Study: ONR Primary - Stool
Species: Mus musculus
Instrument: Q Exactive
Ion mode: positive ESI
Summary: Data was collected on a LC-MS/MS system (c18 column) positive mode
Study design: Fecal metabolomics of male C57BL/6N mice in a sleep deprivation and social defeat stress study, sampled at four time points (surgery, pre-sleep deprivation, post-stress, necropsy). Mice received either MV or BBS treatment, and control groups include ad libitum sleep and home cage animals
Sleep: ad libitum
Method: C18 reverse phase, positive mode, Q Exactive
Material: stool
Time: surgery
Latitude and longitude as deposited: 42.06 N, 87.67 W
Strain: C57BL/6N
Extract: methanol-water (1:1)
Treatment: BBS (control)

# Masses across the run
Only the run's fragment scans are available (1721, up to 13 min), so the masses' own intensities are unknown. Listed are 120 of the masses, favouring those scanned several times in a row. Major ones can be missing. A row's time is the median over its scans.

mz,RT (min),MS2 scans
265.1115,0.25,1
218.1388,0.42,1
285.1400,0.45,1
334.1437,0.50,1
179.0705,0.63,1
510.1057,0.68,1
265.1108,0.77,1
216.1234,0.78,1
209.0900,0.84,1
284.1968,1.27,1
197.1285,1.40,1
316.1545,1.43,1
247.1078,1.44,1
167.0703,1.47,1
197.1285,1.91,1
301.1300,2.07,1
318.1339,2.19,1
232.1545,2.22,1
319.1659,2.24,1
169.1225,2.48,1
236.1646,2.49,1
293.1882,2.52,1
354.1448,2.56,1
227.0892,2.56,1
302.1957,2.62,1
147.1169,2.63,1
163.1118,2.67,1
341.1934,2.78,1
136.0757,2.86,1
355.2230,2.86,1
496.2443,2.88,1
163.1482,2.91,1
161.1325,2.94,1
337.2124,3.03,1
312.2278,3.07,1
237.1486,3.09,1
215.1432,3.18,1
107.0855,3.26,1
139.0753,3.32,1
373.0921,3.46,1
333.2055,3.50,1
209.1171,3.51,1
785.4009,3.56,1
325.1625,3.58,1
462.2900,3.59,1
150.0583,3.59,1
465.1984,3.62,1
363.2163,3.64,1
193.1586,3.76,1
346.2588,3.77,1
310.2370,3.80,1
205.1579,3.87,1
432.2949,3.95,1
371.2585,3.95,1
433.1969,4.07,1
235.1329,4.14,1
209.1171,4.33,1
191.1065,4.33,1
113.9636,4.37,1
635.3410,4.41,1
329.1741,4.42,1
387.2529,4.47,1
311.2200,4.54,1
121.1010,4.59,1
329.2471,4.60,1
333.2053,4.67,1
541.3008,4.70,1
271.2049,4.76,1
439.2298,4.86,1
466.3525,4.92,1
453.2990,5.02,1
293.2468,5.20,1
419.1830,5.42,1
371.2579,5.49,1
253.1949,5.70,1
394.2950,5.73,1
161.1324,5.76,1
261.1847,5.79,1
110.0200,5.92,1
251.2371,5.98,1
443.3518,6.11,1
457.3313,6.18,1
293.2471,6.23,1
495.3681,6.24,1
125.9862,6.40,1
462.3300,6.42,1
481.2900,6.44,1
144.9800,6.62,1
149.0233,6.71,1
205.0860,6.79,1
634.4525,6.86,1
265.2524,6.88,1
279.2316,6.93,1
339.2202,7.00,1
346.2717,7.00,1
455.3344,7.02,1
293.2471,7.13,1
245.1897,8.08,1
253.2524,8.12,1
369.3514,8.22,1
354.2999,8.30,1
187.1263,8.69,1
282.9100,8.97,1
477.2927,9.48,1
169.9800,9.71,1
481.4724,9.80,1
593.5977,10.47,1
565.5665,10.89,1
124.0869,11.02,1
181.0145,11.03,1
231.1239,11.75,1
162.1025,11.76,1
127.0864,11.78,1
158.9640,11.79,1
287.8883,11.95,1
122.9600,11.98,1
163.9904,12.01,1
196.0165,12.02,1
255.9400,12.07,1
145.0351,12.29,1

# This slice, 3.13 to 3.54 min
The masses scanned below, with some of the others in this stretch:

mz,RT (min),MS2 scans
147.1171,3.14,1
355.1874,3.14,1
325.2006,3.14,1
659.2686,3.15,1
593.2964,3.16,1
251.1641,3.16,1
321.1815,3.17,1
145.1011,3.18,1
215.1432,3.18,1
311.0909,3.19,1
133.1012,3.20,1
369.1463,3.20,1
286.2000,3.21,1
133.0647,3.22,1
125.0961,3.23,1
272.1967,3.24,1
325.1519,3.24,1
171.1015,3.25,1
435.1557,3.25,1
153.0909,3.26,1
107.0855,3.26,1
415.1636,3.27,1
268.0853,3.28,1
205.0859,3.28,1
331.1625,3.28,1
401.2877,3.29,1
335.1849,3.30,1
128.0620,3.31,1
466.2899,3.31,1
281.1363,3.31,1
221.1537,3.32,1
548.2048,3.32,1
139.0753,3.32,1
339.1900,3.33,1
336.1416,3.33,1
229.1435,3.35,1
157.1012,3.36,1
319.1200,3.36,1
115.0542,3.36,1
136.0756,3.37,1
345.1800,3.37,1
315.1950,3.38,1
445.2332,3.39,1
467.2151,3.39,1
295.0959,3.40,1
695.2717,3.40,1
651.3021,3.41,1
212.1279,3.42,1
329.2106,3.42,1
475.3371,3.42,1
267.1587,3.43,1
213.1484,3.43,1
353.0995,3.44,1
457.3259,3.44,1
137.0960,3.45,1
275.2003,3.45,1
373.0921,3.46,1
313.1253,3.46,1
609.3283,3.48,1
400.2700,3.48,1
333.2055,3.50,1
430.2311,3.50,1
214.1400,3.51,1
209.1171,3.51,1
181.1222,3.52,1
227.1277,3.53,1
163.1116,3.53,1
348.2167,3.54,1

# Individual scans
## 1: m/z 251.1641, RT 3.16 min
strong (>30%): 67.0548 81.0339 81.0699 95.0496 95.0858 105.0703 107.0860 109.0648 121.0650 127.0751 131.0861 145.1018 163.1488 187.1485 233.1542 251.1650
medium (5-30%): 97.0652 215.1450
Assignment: Neutral losses: H2O to 233.1542, CH2O2 + H2O to 187.1485. Low-mass fragments fit 131.0861 C10H11+, 127.0751 C7H11O2+, 121.0650 C8H9O+, 109.0648 C7H9O+, 107.0860 C8H11+, 105.0703 C8H9+, 97.0652 C6H9O+, 95.0858 C7H11+, 95.0496 C6H7O+, 81.0699 C6H9+, 81.0339 C5H5O+, 67.0548 C5H7+.

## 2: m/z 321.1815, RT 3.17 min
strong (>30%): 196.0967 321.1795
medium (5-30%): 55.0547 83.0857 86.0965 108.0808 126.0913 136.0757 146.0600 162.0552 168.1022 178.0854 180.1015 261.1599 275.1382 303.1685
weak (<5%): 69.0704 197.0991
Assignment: Tentative composition C17H25N2O4+. Confidence 0.81.
Annotated peaks:
m/z 55.0547 C4H7+
m/z 69.0704 C5H9+
m/z 83.0857 C6H11+
m/z 86.0965 C5H12N+
m/z 108.0808 C7H10N+
m/z 126.0913 C7H12NO+
m/z 136.0757 C8H10NO+
m/z 146.0600 C9H8NO+
m/z 162.0552 C9H8NO2+
m/z 168.1022 C9H14NO2+
m/z 178.0854 C10H12NO2+
m/z 180.1015 C10H14NO2+
m/z 196.0967 C10H14NO3+
m/z 261.1599 C15H21N2O2+ loss of C2H4O2
m/z 275.1382 C15H19N2O3+ loss of C2H6O
m/z 321.1795 precursor

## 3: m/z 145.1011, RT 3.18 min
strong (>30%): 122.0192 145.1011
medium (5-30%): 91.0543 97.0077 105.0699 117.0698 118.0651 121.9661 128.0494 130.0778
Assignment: The ion is C11H13+.

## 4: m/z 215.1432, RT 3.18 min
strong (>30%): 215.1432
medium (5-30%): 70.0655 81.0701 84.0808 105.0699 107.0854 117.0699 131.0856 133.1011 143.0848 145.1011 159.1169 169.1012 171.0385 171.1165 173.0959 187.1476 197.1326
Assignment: Neutral losses: H2O to 197.1326, CO to 187.1476, C3H6 to 173.0959, C2H6O to 169.1012. Low-mass fragments fit 171.1165 C13H15+, 169.1012 C13H13+, 159.1169 C12H15+, 145.1011 C11H13+, 133.1011 C10H13+, 131.0856 C10H11+, 117.0699 C9H9+, 107.0854 C8H11+, 105.0699 C8H9+, 81.0701 C6H9+.

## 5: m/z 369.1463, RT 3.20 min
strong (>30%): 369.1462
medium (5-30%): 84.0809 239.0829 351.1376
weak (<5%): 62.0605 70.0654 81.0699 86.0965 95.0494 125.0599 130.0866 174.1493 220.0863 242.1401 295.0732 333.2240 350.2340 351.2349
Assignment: Low-mass fragments fit 174.1493 C9H20NO2+, 130.0866 C6H12NO2+, 125.0599 C7H9O2+, 95.0494 C6H7O+, 86.0965 C5H12N+, 84.0809 C5H10N+, 81.0699 C6H9+, 70.0654 C4H8N+, 62.0605 C2H8NO+. Often a marker: 86.0965 (leucine or isoleucine immonium), 84.0809 (lysine or pipecolate immonium), 70.0654 (proline immonium); isomers are possible.

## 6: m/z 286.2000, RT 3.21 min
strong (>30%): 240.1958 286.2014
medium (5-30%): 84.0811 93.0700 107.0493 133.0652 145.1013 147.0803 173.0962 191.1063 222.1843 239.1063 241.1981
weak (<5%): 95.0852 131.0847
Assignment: Tentative composition C15H28NO4+. Confidence 0.77.
Annotated peaks:
m/z 84.0811 C5H10N+
m/z 93.0700 C7H9+
m/z 95.0852 C7H11+
m/z 107.0493 C7H7O+
m/z 131.0847 C10H11+
m/z 133.0652 C9H9O+
m/z 145.1013 C11H13+
m/z 147.0803 C10H11O+
m/z 173.0962 C12H13O+
m/z 191.1063 C12H15O2+
m/z 222.1843 C14H24NO+ loss of CH2O2 + H2O
m/z 240.1958 C14H26NO2+ loss of CH2O2
m/z 286.2014 precursor

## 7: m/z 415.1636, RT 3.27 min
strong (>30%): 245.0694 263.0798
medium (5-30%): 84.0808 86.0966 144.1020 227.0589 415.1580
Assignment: Low-mass fragments fit 144.1020 C7H14NO2+, 86.0966 C5H12N+, 84.0808 C5H10N+.

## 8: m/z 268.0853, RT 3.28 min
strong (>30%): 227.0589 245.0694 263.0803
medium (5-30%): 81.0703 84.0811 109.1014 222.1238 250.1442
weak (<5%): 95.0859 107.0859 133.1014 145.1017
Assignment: Low-mass fragments fit 109.1014 C8H13+, 84.0811 C5H10N+, 81.0703 C6H9+.

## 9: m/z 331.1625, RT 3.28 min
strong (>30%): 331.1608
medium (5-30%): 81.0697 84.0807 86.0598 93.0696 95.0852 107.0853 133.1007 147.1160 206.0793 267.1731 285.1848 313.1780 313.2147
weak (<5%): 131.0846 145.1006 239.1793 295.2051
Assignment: Low-mass fragments fit 145.1006 C11H13+, 133.1007 C10H13+, 107.0853 C8H11+, 95.0852 C7H11+, 93.0696 C7H9+, 86.0598 C4H8NO+, 84.0807 C5H10N+, 81.0697 C6H9+. Often a marker: 84.0807 (lysine or pipecolate immonium); isomers are possible.

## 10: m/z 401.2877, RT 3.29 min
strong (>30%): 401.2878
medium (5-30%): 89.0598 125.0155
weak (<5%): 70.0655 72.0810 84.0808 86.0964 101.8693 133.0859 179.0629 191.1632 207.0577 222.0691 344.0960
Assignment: Low-mass fragments fit 133.0859 C6H13O3+, 89.0598 C4H9O2+, 86.0964 C5H12N+, 84.0808 C5H10N+, 72.0810 C4H10N+, 70.0655 C4H8N+. Often a marker: 133.0859 (polyethylene glycol unit), 89.0598 (polyethylene glycol unit), 86.0964 (leucine or isoleucine immonium); isomers are possible.

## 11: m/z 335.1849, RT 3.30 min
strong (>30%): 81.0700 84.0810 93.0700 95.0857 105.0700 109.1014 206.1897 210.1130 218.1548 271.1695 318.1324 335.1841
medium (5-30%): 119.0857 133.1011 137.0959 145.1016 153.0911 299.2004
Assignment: Neutral losses: CH2O2 + H2O to 271.1695. Low-mass fragments fit 153.0911 C9H13O2+, 145.1016 C11H13+, 137.0959 C9H13O+, 133.1011 C10H13+, 119.0857 C9H11+, 109.1014 C8H13+, 105.0700 C8H9+, 95.0857 C7H11+, 93.0700 C7H9+, 84.0810 C5H10N+, 81.0700 C6H9+. Often a marker: 84.0810 (lysine or pipecolate immonium); isomers are possible.

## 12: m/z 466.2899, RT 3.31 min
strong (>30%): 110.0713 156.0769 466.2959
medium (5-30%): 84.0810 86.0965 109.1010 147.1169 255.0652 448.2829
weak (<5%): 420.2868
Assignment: Tentative composition C24H40N3O6+. Confidence 0.53.
Annotated peaks:
m/z 84.0810 C5H10N+
m/z 86.0965 C5H12N+
m/z 109.1010 C8H13+
m/z 110.0713 C5H8N3+
m/z 147.1169 C11H15+
m/z 156.0769 C6H10N3O2+
m/z 255.0652 C15H11O4+
m/z 420.2868 C23H38N3O4+ loss of CH2O2
m/z 466.2959 precursor

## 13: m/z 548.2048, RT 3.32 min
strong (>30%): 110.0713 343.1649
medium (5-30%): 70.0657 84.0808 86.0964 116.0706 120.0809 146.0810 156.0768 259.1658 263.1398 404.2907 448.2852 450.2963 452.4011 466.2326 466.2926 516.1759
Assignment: Low-mass fragments fit 156.0768 C6H10N3O2+, 146.0810 C6H12NO3+, 120.0809 C8H10N+, 116.0706 C5H10NO2+, 110.0713 C5H8N3+, 86.0964 C5H12N+, 84.0808 C5H10N+, 70.0657 C4H8N+. Often a marker: 110.0713 (histidine immonium); isomers are possible.

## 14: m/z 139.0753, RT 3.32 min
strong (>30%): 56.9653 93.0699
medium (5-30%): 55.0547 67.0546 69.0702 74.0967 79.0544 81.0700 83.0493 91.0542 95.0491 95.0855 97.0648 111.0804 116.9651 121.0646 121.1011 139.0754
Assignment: The ion is C8H11O2+. Confidence 0.93.
Annotated peaks:
m/z 55.0547 C4H7+ loss of C4H4O2
m/z 67.0546 C5H7+ loss of C3H4O2
m/z 69.0702 C5H9+ loss of C3H2O2
m/z 79.0544 C6H7+ loss of C2H4O2
m/z 81.0700 C6H9+ loss of C2H2O2
m/z 83.0493 C5H7O+ loss of C3H4O
m/z 91.0542 C7H7+ loss of CH4O2
m/z 93.0699 C7H9+ loss of CH2O2
m/z 95.0491 C6H7O+ loss of C2H4O
m/z 95.0855 C7H11+ loss of CO2
m/z 97.0648 C6H9O+ loss of C2H2O
m/z 111.0804 C7H11O+ loss of CO
m/z 121.0646 C8H9O+ loss of H2O
m/z 139.0754 precursor

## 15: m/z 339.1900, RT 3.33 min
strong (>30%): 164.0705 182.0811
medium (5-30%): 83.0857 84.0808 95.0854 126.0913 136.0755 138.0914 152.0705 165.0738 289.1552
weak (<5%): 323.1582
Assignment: Low-mass fragments fit 152.0705 C8H10NO2+, 138.0914 C8H12NO+, 136.0755 C8H10NO+, 126.0913 C7H12NO+, 95.0854 C7H11+, 84.0808 C5H10N+, 83.0857 C6H11+. Tentative formulas, best first: C17H27N2O5+ 0.14.

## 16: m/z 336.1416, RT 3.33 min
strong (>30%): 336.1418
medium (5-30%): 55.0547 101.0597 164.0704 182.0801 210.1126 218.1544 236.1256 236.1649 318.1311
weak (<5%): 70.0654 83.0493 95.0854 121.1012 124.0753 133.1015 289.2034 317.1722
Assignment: Tentative composition C15H23NNaO6+. Confidence 0.57.
Annotated peaks:
m/z 55.0547 C4H7+
m/z 70.0654 C4H8N+
m/z 83.0493 C5H7O+
m/z 95.0854 C7H11+
m/z 101.0597 C5H9O2+
m/z 121.1012 C9H13+
m/z 124.0753 C7H10NO+
m/z 133.1015 C10H13+
m/z 164.0704 C9H10NO2+
m/z 210.1126 C11H16NO3+
m/z 218.1544 C14H20NO+
m/z 236.1256 C11H19NNaO3+
m/z 318.1311 C15H21NNaO5+ loss of H2O
m/z 336.1418 precursor

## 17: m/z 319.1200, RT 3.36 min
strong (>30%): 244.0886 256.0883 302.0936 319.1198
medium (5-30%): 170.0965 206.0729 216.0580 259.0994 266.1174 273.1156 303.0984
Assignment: Reads as metal adduct ion. Confidence 0.62.

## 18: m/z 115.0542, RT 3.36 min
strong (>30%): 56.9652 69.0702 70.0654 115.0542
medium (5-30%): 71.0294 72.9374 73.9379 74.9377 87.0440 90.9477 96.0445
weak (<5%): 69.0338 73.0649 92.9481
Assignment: Not annotated.

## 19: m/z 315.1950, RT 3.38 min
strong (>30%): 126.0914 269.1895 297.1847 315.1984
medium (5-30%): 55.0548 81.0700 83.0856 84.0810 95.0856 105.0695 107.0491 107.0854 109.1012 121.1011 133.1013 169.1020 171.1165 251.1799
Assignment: Neutral losses: H2O to 297.1847, CH2O2 to 269.1895, CH2O2 + H2O to 251.1799. Low-mass fragments fit 171.1165 C13H15+, 133.1013 C10H13+, 126.0914 C7H12NO+, 121.1011 C9H13+, 109.1012 C8H13+, 107.0854 C8H11+, 107.0491 C7H7O+, 105.0695 C8H9+, 95.0856 C7H11+, 84.0810 C5H10N+, 83.0856 C6H11+, 81.0700 C6H9+, 55.0548 C4H7+. Often a marker: 84.0810 (lysine or pipecolate immonium); isomers are possible.

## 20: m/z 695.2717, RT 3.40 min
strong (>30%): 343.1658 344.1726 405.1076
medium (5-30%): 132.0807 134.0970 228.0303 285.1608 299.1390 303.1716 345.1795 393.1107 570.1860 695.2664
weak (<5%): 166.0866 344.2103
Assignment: Low-mass fragments fit 134.0970 C9H12N+, 132.0807 C9H10N+.

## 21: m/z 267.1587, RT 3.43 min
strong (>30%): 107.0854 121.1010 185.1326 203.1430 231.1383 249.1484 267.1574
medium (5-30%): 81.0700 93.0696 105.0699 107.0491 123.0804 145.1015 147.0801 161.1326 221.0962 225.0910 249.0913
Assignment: Neutral losses: H2O to 249.1484, 2 H2O to 231.1383, CH2O2 + H2O to 203.1430, C6H10O4 to 121.1010. Low-mass fragments fit 161.1326 C12H17+, 145.1015 C11H13+, 123.0804 C8H11O+, 121.1010 C9H13+, 107.0854 C8H11+, 107.0491 C7H7O+, 105.0699 C8H9+, 93.0696 C7H9+, 81.0700 C6H9+.

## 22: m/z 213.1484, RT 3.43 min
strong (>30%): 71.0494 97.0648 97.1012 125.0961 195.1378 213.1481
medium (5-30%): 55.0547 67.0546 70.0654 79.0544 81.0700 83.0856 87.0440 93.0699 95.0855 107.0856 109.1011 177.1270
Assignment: Neutral losses: H2O to 195.1378, 2 H2O to 177.1270. Low-mass fragments fit 125.0961 C8H13O+, 109.1011 C8H13+, 107.0856 C8H11+, 97.1012 C7H13+, 97.0648 C6H9O+, 95.0855 C7H11+, 93.0699 C7H9+, 87.0440 C4H7O2+, 83.0856 C6H11+, 81.0700 C6H9+, 79.0544 C6H7+, 71.0494 C4H7O+, 67.0546 C5H7+, 55.0547 C4H7+.

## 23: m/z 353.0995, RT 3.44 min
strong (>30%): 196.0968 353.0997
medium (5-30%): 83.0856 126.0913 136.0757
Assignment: The ion is C18H18NaO6+. Another ion of the same compound would help confirm this. Much of the strong signal is not assigned to this ion.

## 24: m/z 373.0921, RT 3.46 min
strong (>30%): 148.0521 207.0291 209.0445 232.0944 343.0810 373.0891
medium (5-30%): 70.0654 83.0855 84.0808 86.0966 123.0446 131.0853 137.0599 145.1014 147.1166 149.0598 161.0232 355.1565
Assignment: Neutral losses: CH2O to 343.0810. Low-mass fragments fit 147.1166 C11H15+, 145.1014 C11H13+, 137.0599 C8H9O2+, 131.0853 C10H11+, 123.0446 C7H7O2+, 86.0966 C5H12N+, 84.0808 C5H10N+, 83.0855 C6H11+, 70.0654 C4H8N+. Often a marker: 86.0966 (leucine or isoleucine immonium), 84.0808 (lysine or pipecolate immonium), 70.0654 (proline immonium); isomers are possible. Tentative formulas, best first: C17H17ClF3N2O2+ 0.27.

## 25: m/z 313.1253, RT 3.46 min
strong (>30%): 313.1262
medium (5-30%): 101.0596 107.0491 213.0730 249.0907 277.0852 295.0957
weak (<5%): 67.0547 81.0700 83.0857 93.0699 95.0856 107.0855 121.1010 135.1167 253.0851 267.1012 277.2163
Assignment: Low-mass fragments fit 135.1167 C10H15+, 121.1010 C9H13+, 107.0855 C8H11+, 107.0491 C7H7O+, 101.0596 C5H9O2+, 95.0856 C7H11+, 93.0699 C7H9+, 83.0857 C6H11+, 81.0700 C6H9+, 67.0547 C5H7+.

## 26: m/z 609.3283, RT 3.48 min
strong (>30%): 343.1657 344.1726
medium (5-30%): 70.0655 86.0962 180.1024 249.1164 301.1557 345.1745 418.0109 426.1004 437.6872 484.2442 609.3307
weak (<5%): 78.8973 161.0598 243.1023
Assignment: Tentative composition C33H45N4O7+. Confidence 0.79. Likely class: Tetrapyrroles and derivatives.
Annotated peaks:
m/z 70.0655 C4H8N+
m/z 86.0962 C5H12N+
m/z 161.0598 C10H9O2+
m/z 180.1024 C10H14NO2+
m/z 243.1023 C15H15O3+
m/z 301.1557 C17H21N2O3+
m/z 343.1657 C19H23N2O4+
m/z 344.1726 C19H24N2O4+•
m/z 484.2442 C26H34N3O6+
m/z 609.3307 precursor

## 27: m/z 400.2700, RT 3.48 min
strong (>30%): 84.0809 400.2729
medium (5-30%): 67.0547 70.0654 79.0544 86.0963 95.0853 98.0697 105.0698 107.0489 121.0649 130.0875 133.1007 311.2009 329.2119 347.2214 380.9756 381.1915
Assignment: A weak lead: CAR 14:2;O2, C21H37NO6, [M+H]+. A better scan would help confirm this. Confidence 0.62.
Annotated peaks:
m/z 67.0547 C5H7+
m/z 70.0654 C4H8N+
m/z 79.0544 C6H7+
m/z 84.0809 C5H10N+
m/z 86.0963 C5H12N+
m/z 95.0853 C7H11+
m/z 105.0698 C8H9+
m/z 107.0489 C7H7O+
m/z 121.0649 C8H9O+
m/z 133.1007 C10H13+
m/z 311.2009 C21H27O2+
m/z 329.2119 C21H29O3+
m/z 347.2214 C21H31O4+ loss of 2 H2O + NH3
m/z 400.2729 precursor

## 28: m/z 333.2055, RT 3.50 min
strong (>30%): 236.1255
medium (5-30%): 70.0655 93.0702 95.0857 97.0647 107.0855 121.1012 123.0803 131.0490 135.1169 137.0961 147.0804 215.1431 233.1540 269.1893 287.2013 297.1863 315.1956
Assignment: Neutral losses: H2O to 315.1956, CH2O2 to 287.2013, CH2O2 + H2O to 269.1893. Low-mass fragments fit 137.0961 C9H13O+, 135.1169 C10H15+, 123.0803 C8H11O+, 121.1012 C9H13+, 107.0855 C8H11+, 97.0647 C6H9O+, 95.0857 C7H11+, 93.0702 C7H9+, 70.0655 C4H8N+.

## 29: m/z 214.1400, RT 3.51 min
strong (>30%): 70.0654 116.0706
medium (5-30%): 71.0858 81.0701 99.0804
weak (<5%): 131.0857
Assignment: Low-mass fragments fit 71.0858 C5H11+.

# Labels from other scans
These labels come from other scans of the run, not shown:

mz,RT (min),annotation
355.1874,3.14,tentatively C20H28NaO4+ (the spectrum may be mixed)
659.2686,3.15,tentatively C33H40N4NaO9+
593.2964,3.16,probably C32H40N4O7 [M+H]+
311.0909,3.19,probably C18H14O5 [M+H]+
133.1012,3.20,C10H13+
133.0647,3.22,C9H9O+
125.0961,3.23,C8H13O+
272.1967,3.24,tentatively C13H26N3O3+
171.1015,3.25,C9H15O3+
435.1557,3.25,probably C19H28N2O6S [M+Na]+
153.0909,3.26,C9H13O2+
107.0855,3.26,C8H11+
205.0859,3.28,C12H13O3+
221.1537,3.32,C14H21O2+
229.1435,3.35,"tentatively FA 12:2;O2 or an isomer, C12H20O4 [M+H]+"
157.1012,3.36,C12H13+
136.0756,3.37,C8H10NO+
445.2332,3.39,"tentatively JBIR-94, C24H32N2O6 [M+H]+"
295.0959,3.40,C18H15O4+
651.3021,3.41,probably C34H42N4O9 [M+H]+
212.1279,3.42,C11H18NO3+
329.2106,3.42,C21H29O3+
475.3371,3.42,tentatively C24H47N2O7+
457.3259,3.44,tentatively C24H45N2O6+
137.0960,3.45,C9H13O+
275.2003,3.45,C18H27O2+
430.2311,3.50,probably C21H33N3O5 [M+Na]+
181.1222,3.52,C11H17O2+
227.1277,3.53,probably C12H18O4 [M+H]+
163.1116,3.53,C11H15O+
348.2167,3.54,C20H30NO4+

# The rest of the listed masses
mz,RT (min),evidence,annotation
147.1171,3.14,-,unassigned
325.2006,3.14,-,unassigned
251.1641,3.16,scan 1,unassigned
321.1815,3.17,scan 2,tentatively C17H25N2O4+
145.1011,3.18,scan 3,probably C11H13+
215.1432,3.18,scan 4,unassigned
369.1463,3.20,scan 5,unassigned
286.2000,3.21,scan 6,tentatively C15H28NO4+
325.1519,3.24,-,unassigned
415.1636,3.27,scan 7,unassigned
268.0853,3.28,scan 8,unassigned
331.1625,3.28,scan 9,unassigned
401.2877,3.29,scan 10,unassigned
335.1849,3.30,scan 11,unassigned
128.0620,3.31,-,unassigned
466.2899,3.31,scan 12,tentatively C24H40N3O6+
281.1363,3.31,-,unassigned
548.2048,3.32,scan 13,unassigned
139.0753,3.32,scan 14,C8H11O2+
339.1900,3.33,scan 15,unassigned
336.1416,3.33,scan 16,tentatively C15H23NNaO6+
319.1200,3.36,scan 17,probably a metal adduct ion
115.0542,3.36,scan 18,unassigned
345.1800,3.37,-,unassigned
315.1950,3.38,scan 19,unassigned
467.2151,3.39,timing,probably [M+Na]+ of the molecule that gives 445.2332 (tentatively JBIR-94)
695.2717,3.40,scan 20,unassigned
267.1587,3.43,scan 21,unassigned
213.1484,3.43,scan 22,unassigned
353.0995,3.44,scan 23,probably C18H18NaO6+ (the spectrum may be mixed)
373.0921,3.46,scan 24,unassigned
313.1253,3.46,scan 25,unassigned
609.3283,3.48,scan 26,tentatively C33H45N4O7+
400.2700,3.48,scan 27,"tentatively CAR 14:2;O2, C21H37NO6 [M+H]+"
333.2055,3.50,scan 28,unassigned
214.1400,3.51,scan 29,unassigned
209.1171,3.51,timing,probably [M+H-H2O]+ of the molecule that gives 227.1277 (C12H18O4)

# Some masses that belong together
- At 3.39 min, 2 masses probably come from one molecule, tentatively JBIR-94 (C24H32N2O6): 445.2332 [M+H]+ and 467.2151 [M+Na]+.
- At 3.53 min, 2 masses probably come from one molecule, C12H18O4: 227.1277 [M+H]+ and 209.1171 [M+H-H2O]+.